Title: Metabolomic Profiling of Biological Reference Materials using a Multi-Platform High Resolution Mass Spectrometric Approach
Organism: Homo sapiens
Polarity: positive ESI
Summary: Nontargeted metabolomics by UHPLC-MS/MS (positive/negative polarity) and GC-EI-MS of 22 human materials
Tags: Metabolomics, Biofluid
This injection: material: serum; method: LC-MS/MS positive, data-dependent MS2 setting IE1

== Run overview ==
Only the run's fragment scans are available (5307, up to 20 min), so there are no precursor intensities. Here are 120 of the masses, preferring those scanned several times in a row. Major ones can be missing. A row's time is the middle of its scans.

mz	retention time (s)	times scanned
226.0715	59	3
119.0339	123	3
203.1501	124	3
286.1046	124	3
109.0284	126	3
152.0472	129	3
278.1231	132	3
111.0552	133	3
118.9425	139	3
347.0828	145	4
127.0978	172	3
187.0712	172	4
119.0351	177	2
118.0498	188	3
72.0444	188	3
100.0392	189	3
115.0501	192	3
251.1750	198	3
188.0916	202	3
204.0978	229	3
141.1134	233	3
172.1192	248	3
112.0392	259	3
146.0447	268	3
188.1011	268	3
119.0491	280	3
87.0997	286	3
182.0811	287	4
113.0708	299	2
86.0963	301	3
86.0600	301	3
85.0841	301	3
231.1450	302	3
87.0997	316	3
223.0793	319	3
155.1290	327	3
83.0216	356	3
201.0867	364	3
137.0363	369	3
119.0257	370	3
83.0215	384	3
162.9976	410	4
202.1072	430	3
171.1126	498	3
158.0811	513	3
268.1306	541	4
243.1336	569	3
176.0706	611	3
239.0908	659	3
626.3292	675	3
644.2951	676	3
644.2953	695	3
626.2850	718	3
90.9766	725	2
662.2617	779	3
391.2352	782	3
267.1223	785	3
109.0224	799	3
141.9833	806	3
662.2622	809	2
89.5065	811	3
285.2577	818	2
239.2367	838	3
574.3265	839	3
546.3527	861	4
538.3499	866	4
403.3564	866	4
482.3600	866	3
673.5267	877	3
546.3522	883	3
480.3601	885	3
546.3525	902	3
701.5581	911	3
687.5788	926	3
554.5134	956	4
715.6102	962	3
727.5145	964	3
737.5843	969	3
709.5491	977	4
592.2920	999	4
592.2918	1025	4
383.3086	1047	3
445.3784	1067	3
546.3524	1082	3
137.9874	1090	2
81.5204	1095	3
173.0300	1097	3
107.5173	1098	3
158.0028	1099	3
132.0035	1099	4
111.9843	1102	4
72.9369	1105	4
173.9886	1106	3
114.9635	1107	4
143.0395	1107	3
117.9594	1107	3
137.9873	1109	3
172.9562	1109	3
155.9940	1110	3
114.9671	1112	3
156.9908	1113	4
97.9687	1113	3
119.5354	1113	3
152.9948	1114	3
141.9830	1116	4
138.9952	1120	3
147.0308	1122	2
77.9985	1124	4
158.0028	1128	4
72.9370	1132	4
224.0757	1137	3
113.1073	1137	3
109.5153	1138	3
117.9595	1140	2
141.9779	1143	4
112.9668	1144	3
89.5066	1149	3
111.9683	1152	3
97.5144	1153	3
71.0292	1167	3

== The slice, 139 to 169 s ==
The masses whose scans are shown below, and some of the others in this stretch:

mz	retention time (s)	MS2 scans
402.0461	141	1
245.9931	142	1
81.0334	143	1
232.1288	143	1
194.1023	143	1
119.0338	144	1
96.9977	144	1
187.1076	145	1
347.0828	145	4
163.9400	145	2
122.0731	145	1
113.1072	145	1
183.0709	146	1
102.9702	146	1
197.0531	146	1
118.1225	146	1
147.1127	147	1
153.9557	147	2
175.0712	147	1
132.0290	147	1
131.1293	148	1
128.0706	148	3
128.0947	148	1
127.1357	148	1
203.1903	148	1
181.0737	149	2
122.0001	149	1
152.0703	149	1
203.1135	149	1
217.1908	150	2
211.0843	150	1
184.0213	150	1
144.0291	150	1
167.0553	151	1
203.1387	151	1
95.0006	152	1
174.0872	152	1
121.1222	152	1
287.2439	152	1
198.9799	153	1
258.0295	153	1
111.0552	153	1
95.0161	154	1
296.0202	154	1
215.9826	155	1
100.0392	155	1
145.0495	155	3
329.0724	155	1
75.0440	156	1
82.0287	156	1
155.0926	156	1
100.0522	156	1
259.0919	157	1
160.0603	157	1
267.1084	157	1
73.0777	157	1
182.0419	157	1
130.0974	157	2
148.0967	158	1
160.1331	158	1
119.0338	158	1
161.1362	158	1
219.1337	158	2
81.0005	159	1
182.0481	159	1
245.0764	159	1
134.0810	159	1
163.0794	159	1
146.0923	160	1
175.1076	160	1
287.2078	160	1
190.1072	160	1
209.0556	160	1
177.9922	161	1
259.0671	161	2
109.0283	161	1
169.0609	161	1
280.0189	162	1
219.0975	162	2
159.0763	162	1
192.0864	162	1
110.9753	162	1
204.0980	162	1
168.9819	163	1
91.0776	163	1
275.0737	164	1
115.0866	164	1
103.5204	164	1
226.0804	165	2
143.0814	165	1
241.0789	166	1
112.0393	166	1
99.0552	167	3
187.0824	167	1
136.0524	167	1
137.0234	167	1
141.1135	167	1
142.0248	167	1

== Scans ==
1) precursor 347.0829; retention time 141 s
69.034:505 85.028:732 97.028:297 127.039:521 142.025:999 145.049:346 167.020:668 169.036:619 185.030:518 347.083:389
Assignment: Likely formula C11H14N4O9 ([M+H]+, ion C11H15N4O9+). Estimated probability 0.81.
Fragment ions:
  347.083 = precursor
  185.030 = C5H5N4O4+
  169.036 = C5H5N4O3+
  167.020 = C5H3N4O3+
  145.049 = C6H9O4+
  142.025 = C4H4N3O3+
  127.039 = C6H7O3+
  97.028 = C5H5O2+
  85.028 = C4H5O2+
  69.034 = C4H5O+

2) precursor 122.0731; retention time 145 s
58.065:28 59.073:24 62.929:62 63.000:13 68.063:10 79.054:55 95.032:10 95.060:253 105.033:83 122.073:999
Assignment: Ion formula probably C5H13ClN+. The call may need more than this one scan.

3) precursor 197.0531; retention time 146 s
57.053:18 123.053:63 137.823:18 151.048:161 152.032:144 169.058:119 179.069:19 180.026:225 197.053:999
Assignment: Likely formula C6H10N2O4 ([M+Na]+, ion C6H10N2NaO4+). Estimated probability 0.99.
Fragment ions:
  197.053 = precursor
  180.026 = C6H7NNaO4+ loss of NH3
  169.058 = C5H10N2NaO3+ loss of CO
  152.032 = C5H7NNaO3+ loss of CH3NO
  151.048 = C5H8N2NaO2+ loss of CH2O2
  123.053 = C4H8N2NaO+ loss of C2H2O3
Chance of each structure for C6H10N2O4 [M+Na]+:
  5-amino-2-formamido-5-oxopentanoic acid, NC(=O)CCC(NC=O)C(=O)O (in silico) 20%
  4,4-diformamidobutanoic acid, O=CNC(CCC(=O)O)NC=O 4%
  something else 76%

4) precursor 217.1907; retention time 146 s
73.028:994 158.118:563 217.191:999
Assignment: Likely formula C11H24N2O2 ([M+H]+, ion C11H25N2O2+). Estimated probability 0.92.
Fragment ions:
  217.191 = precursor
  158.118 = C8H16NO2+ loss of C3H9N
  73.028 = C3H5O2+

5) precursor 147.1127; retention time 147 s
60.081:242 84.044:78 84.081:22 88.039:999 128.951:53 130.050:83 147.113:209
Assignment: The ion is C6H15N2O2+. Estimated probability 1.00.
Fragment ions:
  147.113 = precursor
  88.039 = C3H6NO2+ loss of C3H9N
  84.044 = C4H6NO+
  60.081 = C3H10N+ loss of C3H5NO2

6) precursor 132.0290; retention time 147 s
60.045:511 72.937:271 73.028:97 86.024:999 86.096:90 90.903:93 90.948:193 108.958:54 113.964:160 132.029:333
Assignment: The ion is C4H6NO4+. Estimated probability 0.98.
Fragment ions:
  132.029 = precursor
  86.024 = C3H4NO2+ loss of CH2O2
  73.028 = C3H5O2+ loss of CHNO2
  60.045 = C2H6NO+ loss of C2O3

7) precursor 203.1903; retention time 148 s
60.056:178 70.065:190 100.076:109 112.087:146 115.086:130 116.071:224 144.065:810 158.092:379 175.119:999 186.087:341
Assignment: No formula scored well. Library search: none.

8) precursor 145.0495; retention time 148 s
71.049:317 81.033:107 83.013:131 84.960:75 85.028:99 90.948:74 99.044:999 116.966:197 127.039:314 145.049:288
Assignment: The ion is C6H9O4+. Estimated probability 1.00.
Fragment ions:
  145.049 = precursor
  127.039 = C6H7O3+ loss of H2O
  99.044 = C5H7O2+ loss of CH2O2
  85.028 = C4H5O2+ loss of C2H4O2
  83.013 = C4H3O2+ loss of C2H6O2
  81.033 = C5H5O+ loss of CH2O2 + H2O
  71.049 = C4H7O+ loss of C2H2O3

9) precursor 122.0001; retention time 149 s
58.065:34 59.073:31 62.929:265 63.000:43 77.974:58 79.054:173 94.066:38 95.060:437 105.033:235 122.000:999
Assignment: Ion formula probably C3H5ClNO2+. May be an in-source fragment.

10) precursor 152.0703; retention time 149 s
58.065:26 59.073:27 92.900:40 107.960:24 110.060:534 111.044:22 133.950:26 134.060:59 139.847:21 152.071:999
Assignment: The ion is C8H10NO2+. Estimated probability 1.00.
Fragment ions:
  152.071 = precursor
  134.060 = C8H8NO+ loss of H2O
  111.044 = C6H7O2+ loss of C2H3N
  110.060 = C6H8NO+ loss of C2H2O

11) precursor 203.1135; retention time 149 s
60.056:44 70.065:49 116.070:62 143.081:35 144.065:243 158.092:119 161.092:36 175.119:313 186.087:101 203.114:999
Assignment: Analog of C4:0 N-Acyl Arginine (CCCC(=O)NC(CCCN=C(N)N)C(=O)O); mass difference -42.0470, -C3H6. Formula C7H14N4O3, [M+H]+.
Fragment ions:
  203.114 = precursor
  186.087 = C7H12N3O3+ loss of NH3
  175.119 = C6H15N4O2+ loss of CO
  161.092 = C6H13N2O3+ loss of CH2N2
  158.092 = C6H12N3O2+ loss of CH3NO
  144.065 = C6H10NO3+ loss of CH5N3
  143.081 = C6H11N2O2+ loss of CH4N2O
  116.070 = C5H10NO2+ loss of C2H5N3O
  70.065 = C4H8N+

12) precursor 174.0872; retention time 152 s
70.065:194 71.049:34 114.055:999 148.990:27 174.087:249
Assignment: The ion is C6H12N3O3+. Estimated probability 0.99.
Fragment ions:
  174.087 = precursor
  114.055 = C5H8NO2+ loss of CH4N2O
  70.065 = C4H8N+
Chance of each structure for C6H11N3O3 [M+H]+:
  2-oxoarginine, N=C(N)NCCCC(=O)C(=O)O 41%
  something else 59%

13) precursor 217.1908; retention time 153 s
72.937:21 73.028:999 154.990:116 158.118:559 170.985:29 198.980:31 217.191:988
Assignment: The ion is C11H25N2O2+. Estimated probability 0.97.
Fragment ions:
  217.191 = precursor
  158.118 = C8H16NO2+ loss of C3H9N
  73.028 = C3H5O2+
Chance of each structure for C11H25N2O2 [M]+:
  CCC(C)C(N)C(=O)OCC[N+](C)(C)C (in silico) 7%
  CC(C)CC(N)C(=O)OCC[N+](C)(C)C (in silico) 6%
  something else 87%

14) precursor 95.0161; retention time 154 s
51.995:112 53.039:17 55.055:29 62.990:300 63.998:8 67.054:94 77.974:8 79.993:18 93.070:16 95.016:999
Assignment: The ion is C2H7O2S+. Estimated probability 0.98. Likely class: Sulfonyls.
Fragment ions:
  95.016 = precursor
  62.990 = CH3OS+ loss of CH4O

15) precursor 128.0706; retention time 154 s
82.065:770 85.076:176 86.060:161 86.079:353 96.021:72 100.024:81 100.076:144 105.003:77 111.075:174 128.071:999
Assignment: The ion is C6H10NO2+. Estimated probability 0.93.
Fragment ions:
  128.071 = precursor
  100.076 = C5H10NO+ loss of CO
  86.060 = C4H8NO+ loss of C2H2O
  82.065 = C5H8N+ loss of CH2O2

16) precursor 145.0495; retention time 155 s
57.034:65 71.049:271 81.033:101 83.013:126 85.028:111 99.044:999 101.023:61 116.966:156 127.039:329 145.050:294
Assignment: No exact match. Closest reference: Monomethyl glutaric acid, COC(=O)CCCC(=O)O ([M+H-H2O]+ 129.0546), shifted by +15.9949 (+O). Ion formula C6H9O4+. Treat the relationship as a lead only.
Fragment ions:
  145.050 = precursor
  127.039 = C6H7O3+ loss of H2O
  101.023 = C4H5O3+ loss of C2H4O
  99.044 = C5H7O2+ loss of CH2O2
  85.028 = C4H5O2+ loss of C2H4O2
  81.033 = C5H5O+ loss of CH2O2 + H2O
  71.049 = C4H7O+ loss of C2H2O3
  57.034 = C3H5O+ loss of C3H4O3

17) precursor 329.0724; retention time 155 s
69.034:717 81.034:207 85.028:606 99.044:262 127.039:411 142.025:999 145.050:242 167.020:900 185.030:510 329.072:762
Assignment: Ion formula probably C11H13N4O8+. Estimated probability 0.72.
Fragment ions:
  329.072 = precursor
  185.030 = C5H5N4O4+
  167.020 = C5H3N4O3+
  145.050 = C6H9O4+
  142.025 = C4H4N3O3+
  127.039 = C6H7O3+
  99.044 = C5H7O2+
  85.028 = C4H5O2+
  81.034 = C5H5O+
  69.034 = C4H5O+

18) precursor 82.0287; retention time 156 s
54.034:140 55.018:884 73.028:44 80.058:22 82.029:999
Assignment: The ion is C4H4NO+. Estimated probability 1.00.
Fragment ions:
  82.029 = precursor
  55.018 = C3H3O+ loss of HCN
  54.034 = C3H4N+ loss of CO

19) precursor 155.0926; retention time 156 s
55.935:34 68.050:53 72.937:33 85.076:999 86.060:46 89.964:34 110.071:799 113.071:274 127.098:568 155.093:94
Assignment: Likely formula C6H10N4O ([M+H]+, ion C6H11N4O+). Estimated probability 0.73.
Fragment ions:
  155.093 = precursor
  127.098 = C5H11N4+ loss of CO
  113.071 = C5H9N2O+ loss of CH2N2
  110.071 = C5H8N3+ loss of CH3NO
  86.060 = C4H8NO+ loss of C2H3N3
  85.076 = C4H9N2+ loss of C2H2N2O
  68.050 = C4H6N+ loss of C2H5N3O

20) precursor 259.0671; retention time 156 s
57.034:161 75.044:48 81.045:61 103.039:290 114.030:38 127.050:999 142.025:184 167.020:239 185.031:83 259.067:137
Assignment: Best formula C8H10N4O6 as [M+H]+; not identified further.
Fragment ions:
  259.067 = precursor
  185.031 = C5H5N4O4+ loss of C3H6O2
  167.020 = C5H3N4O3+ loss of C3H8O3
  142.025 = C4H4N3O3+
  127.050 = C5H7N2O2+
  103.039 = C4H7O3+
  81.045 = C4H5N2+
  75.044 = C3H7O2+
  57.034 = C3H5O+

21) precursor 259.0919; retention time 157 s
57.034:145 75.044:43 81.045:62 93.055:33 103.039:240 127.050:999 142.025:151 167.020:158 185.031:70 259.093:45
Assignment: Likely formula C10H14N2O6 ([M+H]+, ion C10H15N2O6+). Estimated probability 0.89.
Fragment ions:
  259.093 = precursor
  127.050 = C5H7N2O2+
  103.039 = C4H7O3+
  81.045 = C4H5N2+
  75.044 = C3H7O2+
  57.034 = C3H5O+
Chance of each structure for C10H14N2O6 [M+H]+:
  Imidazoleacetic acid riboside, O=C(O)Cc1cn(C2OC(CO)C(O)C2O)cn1 45%
  something else 55%

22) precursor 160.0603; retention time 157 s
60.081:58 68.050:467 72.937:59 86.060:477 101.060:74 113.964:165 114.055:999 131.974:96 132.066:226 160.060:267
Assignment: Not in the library, but it fragments like Oxaceprol (CC(=O)N1CC(O)CC1C(=O)O) offset by -14.0157 = -CH2. Likely C6H9NO4, observed as [M+H]+. Suggests one CH2 fewer (demethylated form or lower homolog). The scaffold is a hypothesis.
Fragment ions:
  160.060 = precursor
  132.066 = C5H10NO3+ loss of CO
  114.055 = C5H8NO2+ loss of CH2O2
  86.060 = C4H8NO+ loss of C2H2O3
  68.050 = C4H6N+ loss of C2H4O4

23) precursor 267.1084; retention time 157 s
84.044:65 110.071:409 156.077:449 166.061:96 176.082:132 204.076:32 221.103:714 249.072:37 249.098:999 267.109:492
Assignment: [M+H]+ of C11H14N4O4; a weak lead is O=C1CCC(C(=O)NC(Cc2cnc[nH]2)C(=O)O)N1 or something close to it. Estimated probability 0.59.
Fragment ions:
  267.109 = precursor
  249.098 = C11H13N4O3+ loss of H2O
  221.103 = C10H13N4O2+ loss of CH2O2
  176.082 = C9H10N3O+ loss of C2H5NO3
  166.061 = C7H8N3O2+
  156.077 = C6H10N3O2+
  110.071 = C5H8N3+
  84.044 = C4H6NO+

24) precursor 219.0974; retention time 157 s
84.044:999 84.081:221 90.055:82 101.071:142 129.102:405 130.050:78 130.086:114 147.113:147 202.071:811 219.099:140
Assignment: Likely formula C8H14N2O5 ([M+H]+, ion C8H15N2O5+). Estimated probability 0.98.
Fragment ions:
  219.099 = precursor
  202.071 = C8H12NO5+ loss of NH3
  147.113 = C6H15N2O2+ loss of C2O3
  130.086 = C6H12NO2+ loss of C2H3NO3
  130.050 = C5H8NO3+ loss of C3H7NO2
  129.102 = C6H13N2O+ loss of C2H2O4
  101.071 = C4H9N2O+
  90.055 = C3H8NO2+
  84.081 = C5H10N+
  84.044 = C4H6NO+

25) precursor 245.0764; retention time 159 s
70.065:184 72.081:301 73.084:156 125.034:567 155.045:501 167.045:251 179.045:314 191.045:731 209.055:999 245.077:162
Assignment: C9H12N2O6, [M+H]+: Pseudouridine or an isomer (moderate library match). OCC1OC(c2cnc(O)nc2O)C(O)C1O.
Fragment ions:
  245.077 = precursor
  209.055 = C9H9N2O4+ loss of 2 H2O
  191.045 = C9H7N2O3+ loss of 3 H2O
  179.045 = C8H7N2O3+
  167.045 = C7H7N2O3+ loss of C2H6O3
  155.045 = C6H7N2O3+ loss of C3H6O3
  125.034 = C5H5N2O2+

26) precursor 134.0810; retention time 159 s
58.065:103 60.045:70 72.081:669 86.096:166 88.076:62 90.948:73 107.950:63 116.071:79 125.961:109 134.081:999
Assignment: The ion is C5H12NO3+. Estimated probability 0.98.
Fragment ions:
  134.081 = precursor
  116.071 = C5H10NO2+ loss of H2O
  88.076 = C4H10NO+ loss of CH2O2
  72.081 = C4H10N+ loss of CH2O3
  60.045 = C2H6NO+ loss of C3H6O2
  58.065 = C3H8N+ loss of C2H4O3

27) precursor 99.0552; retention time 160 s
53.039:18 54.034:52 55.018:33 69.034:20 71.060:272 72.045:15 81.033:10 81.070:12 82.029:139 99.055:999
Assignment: The ion is C4H7N2O+. Estimated probability 1.00.
Fragment ions:
  99.055 = precursor
  82.029 = C4H4NO+ loss of NH3
  72.045 = C3H6NO+ loss of HCN
  71.060 = C3H7N2+ loss of CO
  55.018 = C3H3O+ loss of CH4N2
  54.034 = C3H4N+ loss of CH3NO

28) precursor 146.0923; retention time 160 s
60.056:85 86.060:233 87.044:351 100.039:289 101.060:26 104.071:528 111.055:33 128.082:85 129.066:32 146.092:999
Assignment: Likely formula C5H11N3O2 ([M+H]+, ion C5H12N3O2+). Estimated probability 0.93.
Fragment ions:
  146.092 = precursor
  129.066 = C5H9N2O2+ loss of NH3
  128.082 = C5H10N3O+ loss of H2O
  111.055 = C5H7N2O+ loss of H2O + NH3
  104.071 = C4H10NO2+ loss of CH2N2
  100.039 = C4H6NO2+ loss of CH6N2
  87.044 = C4H7O2+ loss of CH5N3
  86.060 = C4H8NO+ loss of CH4N2O
Chance of each structure for C5H11N3O2 [M+H]+:
  4-guanidinobutanoic acid, NC(N)=NCCCC(=O)O 21%
  something else 79%

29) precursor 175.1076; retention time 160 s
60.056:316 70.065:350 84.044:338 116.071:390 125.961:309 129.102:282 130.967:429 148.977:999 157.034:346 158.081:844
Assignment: Likely formula C7H14N2O3 ([M+H]+, ion C7H15N2O3+). Some main peaks are unassigned, so the spectrum may be mixed.

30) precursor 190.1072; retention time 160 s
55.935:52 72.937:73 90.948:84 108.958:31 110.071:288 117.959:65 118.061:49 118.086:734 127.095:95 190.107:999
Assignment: The ion is C8H16NO4+. A better scan would help confirm this. Estimated probability 0.97.
Fragment ions:
  190.107 = precursor
  118.086 = C5H12NO2+ loss of C3H4O2

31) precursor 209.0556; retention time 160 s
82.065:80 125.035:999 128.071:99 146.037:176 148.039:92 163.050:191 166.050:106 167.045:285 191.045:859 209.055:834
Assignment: Elutes with scan 25, and together they fit one molecule, C9H12N2O6, as [M+H]+ there and [M+H-2H2O]+ here. So this ion is probably C9H9N2O4+.
Fragment ions:
  209.055 = precursor
  191.045 = C9H7N2O3+ loss of H2O
  167.045 = C7H7N2O3+ loss of C2H2O
  166.050 = C8H8NO3+ loss of HNCO
  163.050 = C8H7N2O2+ loss of CH2O2
  148.039 = C8H6NO2+ loss of CH3NO2
  125.035 = C5H5N2O2+ loss of C4H4O2

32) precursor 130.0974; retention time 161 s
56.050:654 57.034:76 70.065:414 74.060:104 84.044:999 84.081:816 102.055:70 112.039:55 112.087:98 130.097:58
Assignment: The ion is C5H12N3O+. Estimated probability 0.98.
Fragment ions:
  130.097 = precursor
  112.087 = C5H10N3+ loss of H2O
  84.044 = C4H6NO+ loss of CH6N2
  74.060 = C3H8NO+ loss of C2H4N2
  70.065 = C4H8N+ loss of CH4N2O
  57.034 = C3H5O+ loss of C2H7N3
  56.050 = C3H6N+ loss of C2H6N2O

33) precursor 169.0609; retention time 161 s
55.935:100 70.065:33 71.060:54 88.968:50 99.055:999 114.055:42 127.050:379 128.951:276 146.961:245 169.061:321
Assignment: The ion is C7H9N2O3+. Estimated probability 0.95.
Fragment ions:
  169.061 = precursor
  127.050 = C5H7N2O2+ loss of C2H2O
  114.055 = C5H8NO2+ loss of C2HNO
  99.055 = C4H7N2O+ loss of C3H2O2
  71.060 = C3H7N2+ loss of C4H2O3
Chance of each structure for C7H10N2O4 [M+H-H2O]+:
  aspartyl-alanyl-diketopiperazine, CC1NC(=O)C(CC(=O)O)NC1=O 49%
  2-(1-formyl-3-oxopiperazin-2-yl)acetic acid, O=CN1CCNC(=O)C1CC(=O)O 4%
  something else 47%

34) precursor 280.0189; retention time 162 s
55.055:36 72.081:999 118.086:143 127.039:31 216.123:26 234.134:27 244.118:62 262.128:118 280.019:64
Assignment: Low-mass fragments fit 72.081 C4H10N+. Formula candidates: C6H12NNaO8P+, score 0.38. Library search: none.

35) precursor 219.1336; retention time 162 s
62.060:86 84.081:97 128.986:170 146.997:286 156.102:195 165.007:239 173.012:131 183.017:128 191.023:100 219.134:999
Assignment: Ion formula probably C9H19N2O4+.

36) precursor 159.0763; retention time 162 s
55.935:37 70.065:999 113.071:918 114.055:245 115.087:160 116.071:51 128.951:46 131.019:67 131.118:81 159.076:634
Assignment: Likely formula C6H10N2O3 ([M+H]+, ion C6H11N2O3+). Estimated probability 0.84.
Fragment ions:
  159.076 = precursor
  116.071 = C5H10NO2+ loss of HNCO
  115.087 = C5H11N2O+ loss of CO2
  114.055 = C5H8NO2+ loss of CH3NO
  113.071 = C5H9N2O+ loss of CH2O2
  70.065 = C4H8N+ loss of C2H3NO3
Chance of each structure for C6H10N2O3 [M+H]+:
  NC(CCCN=C=O)C(=O)O (in silico) 9%
  2-oxo-1,3-diazepane-4-carboxylic acid, O=C1NCCCC(C(=O)O)N1 7%
  something else 84%

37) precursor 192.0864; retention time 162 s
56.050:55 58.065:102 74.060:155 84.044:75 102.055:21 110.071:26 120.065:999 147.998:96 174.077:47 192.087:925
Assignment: Likely formula C7H13NO5 ([M+H]+, ion C7H14NO5+). Estimated probability 0.88.
Fragment ions:
  192.087 = precursor
  174.077 = C7H12NO4+ loss of H2O
  120.065 = C4H10NO3+ loss of C3H4O2
  84.044 = C4H6NO+
  74.060 = C3H8NO+
  58.065 = C3H8N+
  56.050 = C3H6N+
Chance of each structure for C7H13NO5 [M+H]+:
  N-lactoylthreonine, CC(O)C(=O)NC(C(=O)O)C(C)O 20%
  CC(O)C(NC(=O)CCO)C(=O)O (in silico) 6%
  2-amino-4-(2-hydroxypropanoyloxy)butanoic acid, CC(O)C(=O)OCCC(N)C(=O)O 5%
  2-amino-3-(2-hydroxypropanoyloxy)butanoic acid, CC(O)C(=O)OC(C)C(N)C(=O)O 3%
  something else 66%

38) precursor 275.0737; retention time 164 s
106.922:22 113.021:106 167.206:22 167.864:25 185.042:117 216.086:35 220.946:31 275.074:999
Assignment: Likely formula C9H16O8 ([M+Na]+, ion C9H16NaO8+). Estimated probability 0.71.
Fragment ions:
  275.074 = precursor
  185.042 = C6H10NaO5+ loss of C3H6O3
  113.021 = C3H6NaO3+

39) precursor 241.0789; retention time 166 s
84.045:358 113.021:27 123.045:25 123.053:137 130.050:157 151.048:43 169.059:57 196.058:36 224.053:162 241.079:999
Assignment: Elutes with scan 24, and together they fit one molecule, C8H14N2O5, as [M+H]+ there and [M+Na]+ here. Tentatively N-lactoylglutamine, CC(O)C(=O)NC(CCC(N)=O)C(=O)O (C8H14N2O5, [M+Na]+). Estimated probability 0.52.
Fragment ions:
  241.079 = precursor
  224.053 = C8H11NNaO5+ loss of NH3
  196.058 = C7H11NNaO4+ loss of CH3NO
  169.059 = C5H10N2NaO3+ loss of C3H4O2
  151.048 = C5H8N2NaO2+ loss of C3H6O3
  130.050 = C5H8NO3+
  123.053 = C4H8N2NaO+
  123.045 = C7H7O2+
  113.021 = C3H6NaO3+
  84.045 = C4H6NO+
Chance of each structure for C8H14N2O5 [M+Na]+:
  N-lactoylglutamine, CC(O)C(=O)NC(CCC(N)=O)C(=O)O 52%
  something else 48%

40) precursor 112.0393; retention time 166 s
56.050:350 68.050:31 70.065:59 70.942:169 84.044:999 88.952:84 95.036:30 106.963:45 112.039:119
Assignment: The ion is C5H6NO2+. Estimated probability 0.99.
Fragment ions:
  112.039 = precursor
  84.044 = C4H6NO+ loss of CO
  56.050 = C3H6N+ loss of C2O2
Chance of each structure:
  5-hydroxy-1H-pyrrole-2-carbaldehyde, O=Cc1ccc(O)[nH]1 as [M+H]+ 10%
  3-hydroxy-1H-pyrrole-2-carbaldehyde, O=Cc1[nH]ccc1O as [M+H]+ 8%
  Pyroglutamic acid, O=C1CCC(C(=O)O)N1 as [M+H-H2O]+ 6%
  5-imino-4-methylfuran-2-one, CC1=CC(=O)OC1=N as [M+H]+ 4%
  something else 72%

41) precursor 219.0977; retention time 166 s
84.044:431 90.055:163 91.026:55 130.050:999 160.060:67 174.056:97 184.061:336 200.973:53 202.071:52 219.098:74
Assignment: Comes out with scan 39, and the two masses fit one molecule, C8H14N2O5, as [M+Na]+ there and [M+H]+ here. The ion is then C8H15N2O5+.
Fragment ions:
  219.098 = precursor
  202.071 = C8H12NO5+ loss of NH3
  184.061 = C8H10NO4+ loss of H2O + NH3
  160.060 = C6H10NO4+ loss of C2H5NO
  130.050 = C5H8NO3+ loss of C3H7NO2
  90.055 = C3H8NO2+
  84.044 = C4H6NO+
Chance of each structure for C8H14N2O5 [M+H]+:
  N-lactoylglutamine, CC(O)C(=O)NC(CCC(N)=O)C(=O)O 49%
  something else 51%

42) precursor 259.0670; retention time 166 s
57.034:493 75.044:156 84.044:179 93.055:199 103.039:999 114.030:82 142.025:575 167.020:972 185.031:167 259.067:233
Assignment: Formula only (level 4): C8H10N4O6, [M+H]+.
Fragment ions:
  259.067 = precursor
  185.031 = C5H5N4O4+ loss of C3H6O2
  167.020 = C5H3N4O3+ loss of C3H8O3
  142.025 = C4H4N3O3+
  114.030 = C3H4N3O2+
  103.039 = C4H7O3+
  84.044 = C4H6NO+
  75.044 = C3H7O2+
  57.034 = C3H5O+

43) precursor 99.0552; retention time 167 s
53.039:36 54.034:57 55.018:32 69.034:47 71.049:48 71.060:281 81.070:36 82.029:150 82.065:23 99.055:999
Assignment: The ion is C4H7N2O+. Estimated probability 1.00.
Fragment ions:
  99.055 = precursor
  82.029 = C4H4NO+ loss of NH3
  71.060 = C3H7N2+ loss of CO
  55.018 = C3H3O+ loss of CH4N2
  54.034 = C3H4N+ loss of CH3NO

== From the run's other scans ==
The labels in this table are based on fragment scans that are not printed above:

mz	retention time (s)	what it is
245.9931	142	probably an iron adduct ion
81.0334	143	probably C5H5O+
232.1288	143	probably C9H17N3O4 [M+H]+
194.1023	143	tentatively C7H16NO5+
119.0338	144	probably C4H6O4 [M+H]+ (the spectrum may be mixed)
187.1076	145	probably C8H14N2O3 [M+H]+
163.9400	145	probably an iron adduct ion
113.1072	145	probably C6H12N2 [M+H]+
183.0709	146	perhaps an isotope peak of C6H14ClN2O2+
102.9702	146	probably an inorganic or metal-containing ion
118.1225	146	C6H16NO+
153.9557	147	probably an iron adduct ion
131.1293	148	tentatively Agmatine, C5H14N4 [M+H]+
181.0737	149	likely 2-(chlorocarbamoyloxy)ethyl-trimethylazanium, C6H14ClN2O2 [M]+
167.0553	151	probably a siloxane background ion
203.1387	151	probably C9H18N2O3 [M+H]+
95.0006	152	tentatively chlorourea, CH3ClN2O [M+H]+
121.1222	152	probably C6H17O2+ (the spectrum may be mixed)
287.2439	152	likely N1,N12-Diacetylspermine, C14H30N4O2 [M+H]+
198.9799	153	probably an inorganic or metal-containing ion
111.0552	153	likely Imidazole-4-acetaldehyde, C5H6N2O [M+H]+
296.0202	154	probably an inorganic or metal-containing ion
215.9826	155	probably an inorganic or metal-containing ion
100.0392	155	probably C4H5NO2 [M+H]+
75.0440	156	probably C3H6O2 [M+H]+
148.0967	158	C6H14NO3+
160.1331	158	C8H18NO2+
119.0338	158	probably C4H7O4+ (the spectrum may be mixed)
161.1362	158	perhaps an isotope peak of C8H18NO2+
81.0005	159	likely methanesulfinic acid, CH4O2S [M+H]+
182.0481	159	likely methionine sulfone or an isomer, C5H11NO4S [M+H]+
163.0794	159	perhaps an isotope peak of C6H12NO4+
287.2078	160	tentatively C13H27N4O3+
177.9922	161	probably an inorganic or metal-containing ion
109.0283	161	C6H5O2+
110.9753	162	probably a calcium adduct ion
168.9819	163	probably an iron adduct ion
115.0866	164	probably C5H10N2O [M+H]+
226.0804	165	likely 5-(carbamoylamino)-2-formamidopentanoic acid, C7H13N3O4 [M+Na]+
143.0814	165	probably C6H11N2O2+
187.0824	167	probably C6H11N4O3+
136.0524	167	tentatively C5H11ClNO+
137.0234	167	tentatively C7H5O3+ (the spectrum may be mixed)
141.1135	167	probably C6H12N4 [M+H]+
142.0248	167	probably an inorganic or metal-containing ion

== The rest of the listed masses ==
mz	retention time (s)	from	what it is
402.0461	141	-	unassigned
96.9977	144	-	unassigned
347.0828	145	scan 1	probably C11H14N4O9 [M+H]+
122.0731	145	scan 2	tentatively C5H13ClN+
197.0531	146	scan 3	probably C6H10N2O4 [M+Na]+
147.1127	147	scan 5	C6H15N2O2+
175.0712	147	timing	probably [M+H]+ of the molecule that gives 197.0531 (C6H10N2O4)
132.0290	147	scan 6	C4H6NO4+
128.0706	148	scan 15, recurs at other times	C6H10NO2+ (perhaps background, or a peak's tail)
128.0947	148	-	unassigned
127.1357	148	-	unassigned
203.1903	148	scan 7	unassigned
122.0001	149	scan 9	tentatively C3H5ClNO2+
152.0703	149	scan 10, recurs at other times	C8H10NO2+ (perhaps background, or a peak's tail)
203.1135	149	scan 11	probably C7H14N4O3 [M+H]+
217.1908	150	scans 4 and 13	probably C11H24N2O2 [M+H]+
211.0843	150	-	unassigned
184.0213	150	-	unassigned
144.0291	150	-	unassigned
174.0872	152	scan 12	C6H12N3O3+
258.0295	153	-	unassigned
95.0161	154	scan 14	C2H7O2S+
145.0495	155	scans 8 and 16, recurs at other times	C6H9O4+ (perhaps background, or a peak's tail)
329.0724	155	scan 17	tentatively C11H13N4O8+
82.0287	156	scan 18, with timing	probably [M+H-H2O]+ of the molecule that gives 100.0392 (C4H5NO2)
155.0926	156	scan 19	probably C6H10N4O [M+H]+
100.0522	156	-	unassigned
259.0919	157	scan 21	probably C10H14N2O6 [M+H]+
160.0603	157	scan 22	probably C6H9NO4 [M+H]+
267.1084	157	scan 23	tentatively O=C1CCC(C(=O)NC(Cc2cnc[nH]2)C(=O)O)N1 or an isomer, C11H14N4O4 [M+H]+
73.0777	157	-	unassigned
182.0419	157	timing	probably [M+Na]+ of the molecule that gives 160.0603 (C6H9NO4)
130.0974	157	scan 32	C5H12N3O+
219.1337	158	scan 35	tentatively C9H19N2O4+
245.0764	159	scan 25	tentatively Pseudouridine or an isomer, C9H12N2O6 [M+H]+
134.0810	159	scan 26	C5H12NO3+
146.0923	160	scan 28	probably C5H11N3O2 [M+H]+
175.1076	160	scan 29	probably C7H14N2O3 [M+H]+ (the spectrum may be mixed)
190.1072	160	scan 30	probably C8H16NO4+
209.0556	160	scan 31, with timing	probably [M+H-2H2O]+ of the molecule that gives 245.0764 (tentatively Pseudouridine or an isomer)
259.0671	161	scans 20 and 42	probably C8H10N4O6 [M+H]+
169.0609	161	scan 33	C7H9N2O3+
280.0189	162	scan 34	unassigned
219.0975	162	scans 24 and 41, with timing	probably [M+H]+ of the molecule that gives 241.0789 (tentatively N-lactoylglutamine)
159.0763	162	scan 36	probably C6H10N2O3 [M+H]+
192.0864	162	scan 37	probably C7H13NO5 [M+H]+
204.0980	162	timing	probably [M+H]+ of the molecule that gives 226.0804 (likely 5-(carbamoylamino)-2-formamidopentanoic acid)
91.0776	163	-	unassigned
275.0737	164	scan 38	probably C9H16O8 [M+Na]+
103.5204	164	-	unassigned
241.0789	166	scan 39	tentatively N-lactoylglutamine, C8H14N2O5 [M+Na]+
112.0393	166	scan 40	C5H6NO2+
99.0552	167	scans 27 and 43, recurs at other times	C4H7N2O+ (perhaps background, or a peak's tail)

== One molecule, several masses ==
- At 146 s, 2 masses probably come from one molecule, C6H10N2O4: 197.0531 [M+Na]+ and 175.0712 [M+H]+.
- At 155 s, 2 masses probably come from one molecule, C4H5NO2: 100.0392 [M+H]+ and 82.0287 [M+H-H2O]+.
- At 157 s, 2 masses probably come from one molecule, C6H9NO4: 160.0603 [M+H]+ and 182.0419 [M+Na]+.
- At 159 s, 2 masses probably come from one molecule, tentatively Pseudouridine or an isomer (C9H12N2O6): 245.0764 [M+H]+ and 209.0556 [M+H-2H2O]+.
- At 165 s, 2 masses probably come from one molecule, likely 5-(carbamoylamino)-2-formamidopentanoic acid (C7H13N3O4): 226.0804 [M+Na]+ and 204.0980 [M+H]+.
- At 166 s, 2 masses probably come from one molecule, tentatively N-lactoylglutamine (C8H14N2O5): 241.0789 [M+Na]+ and 219.0975 [M+H]+.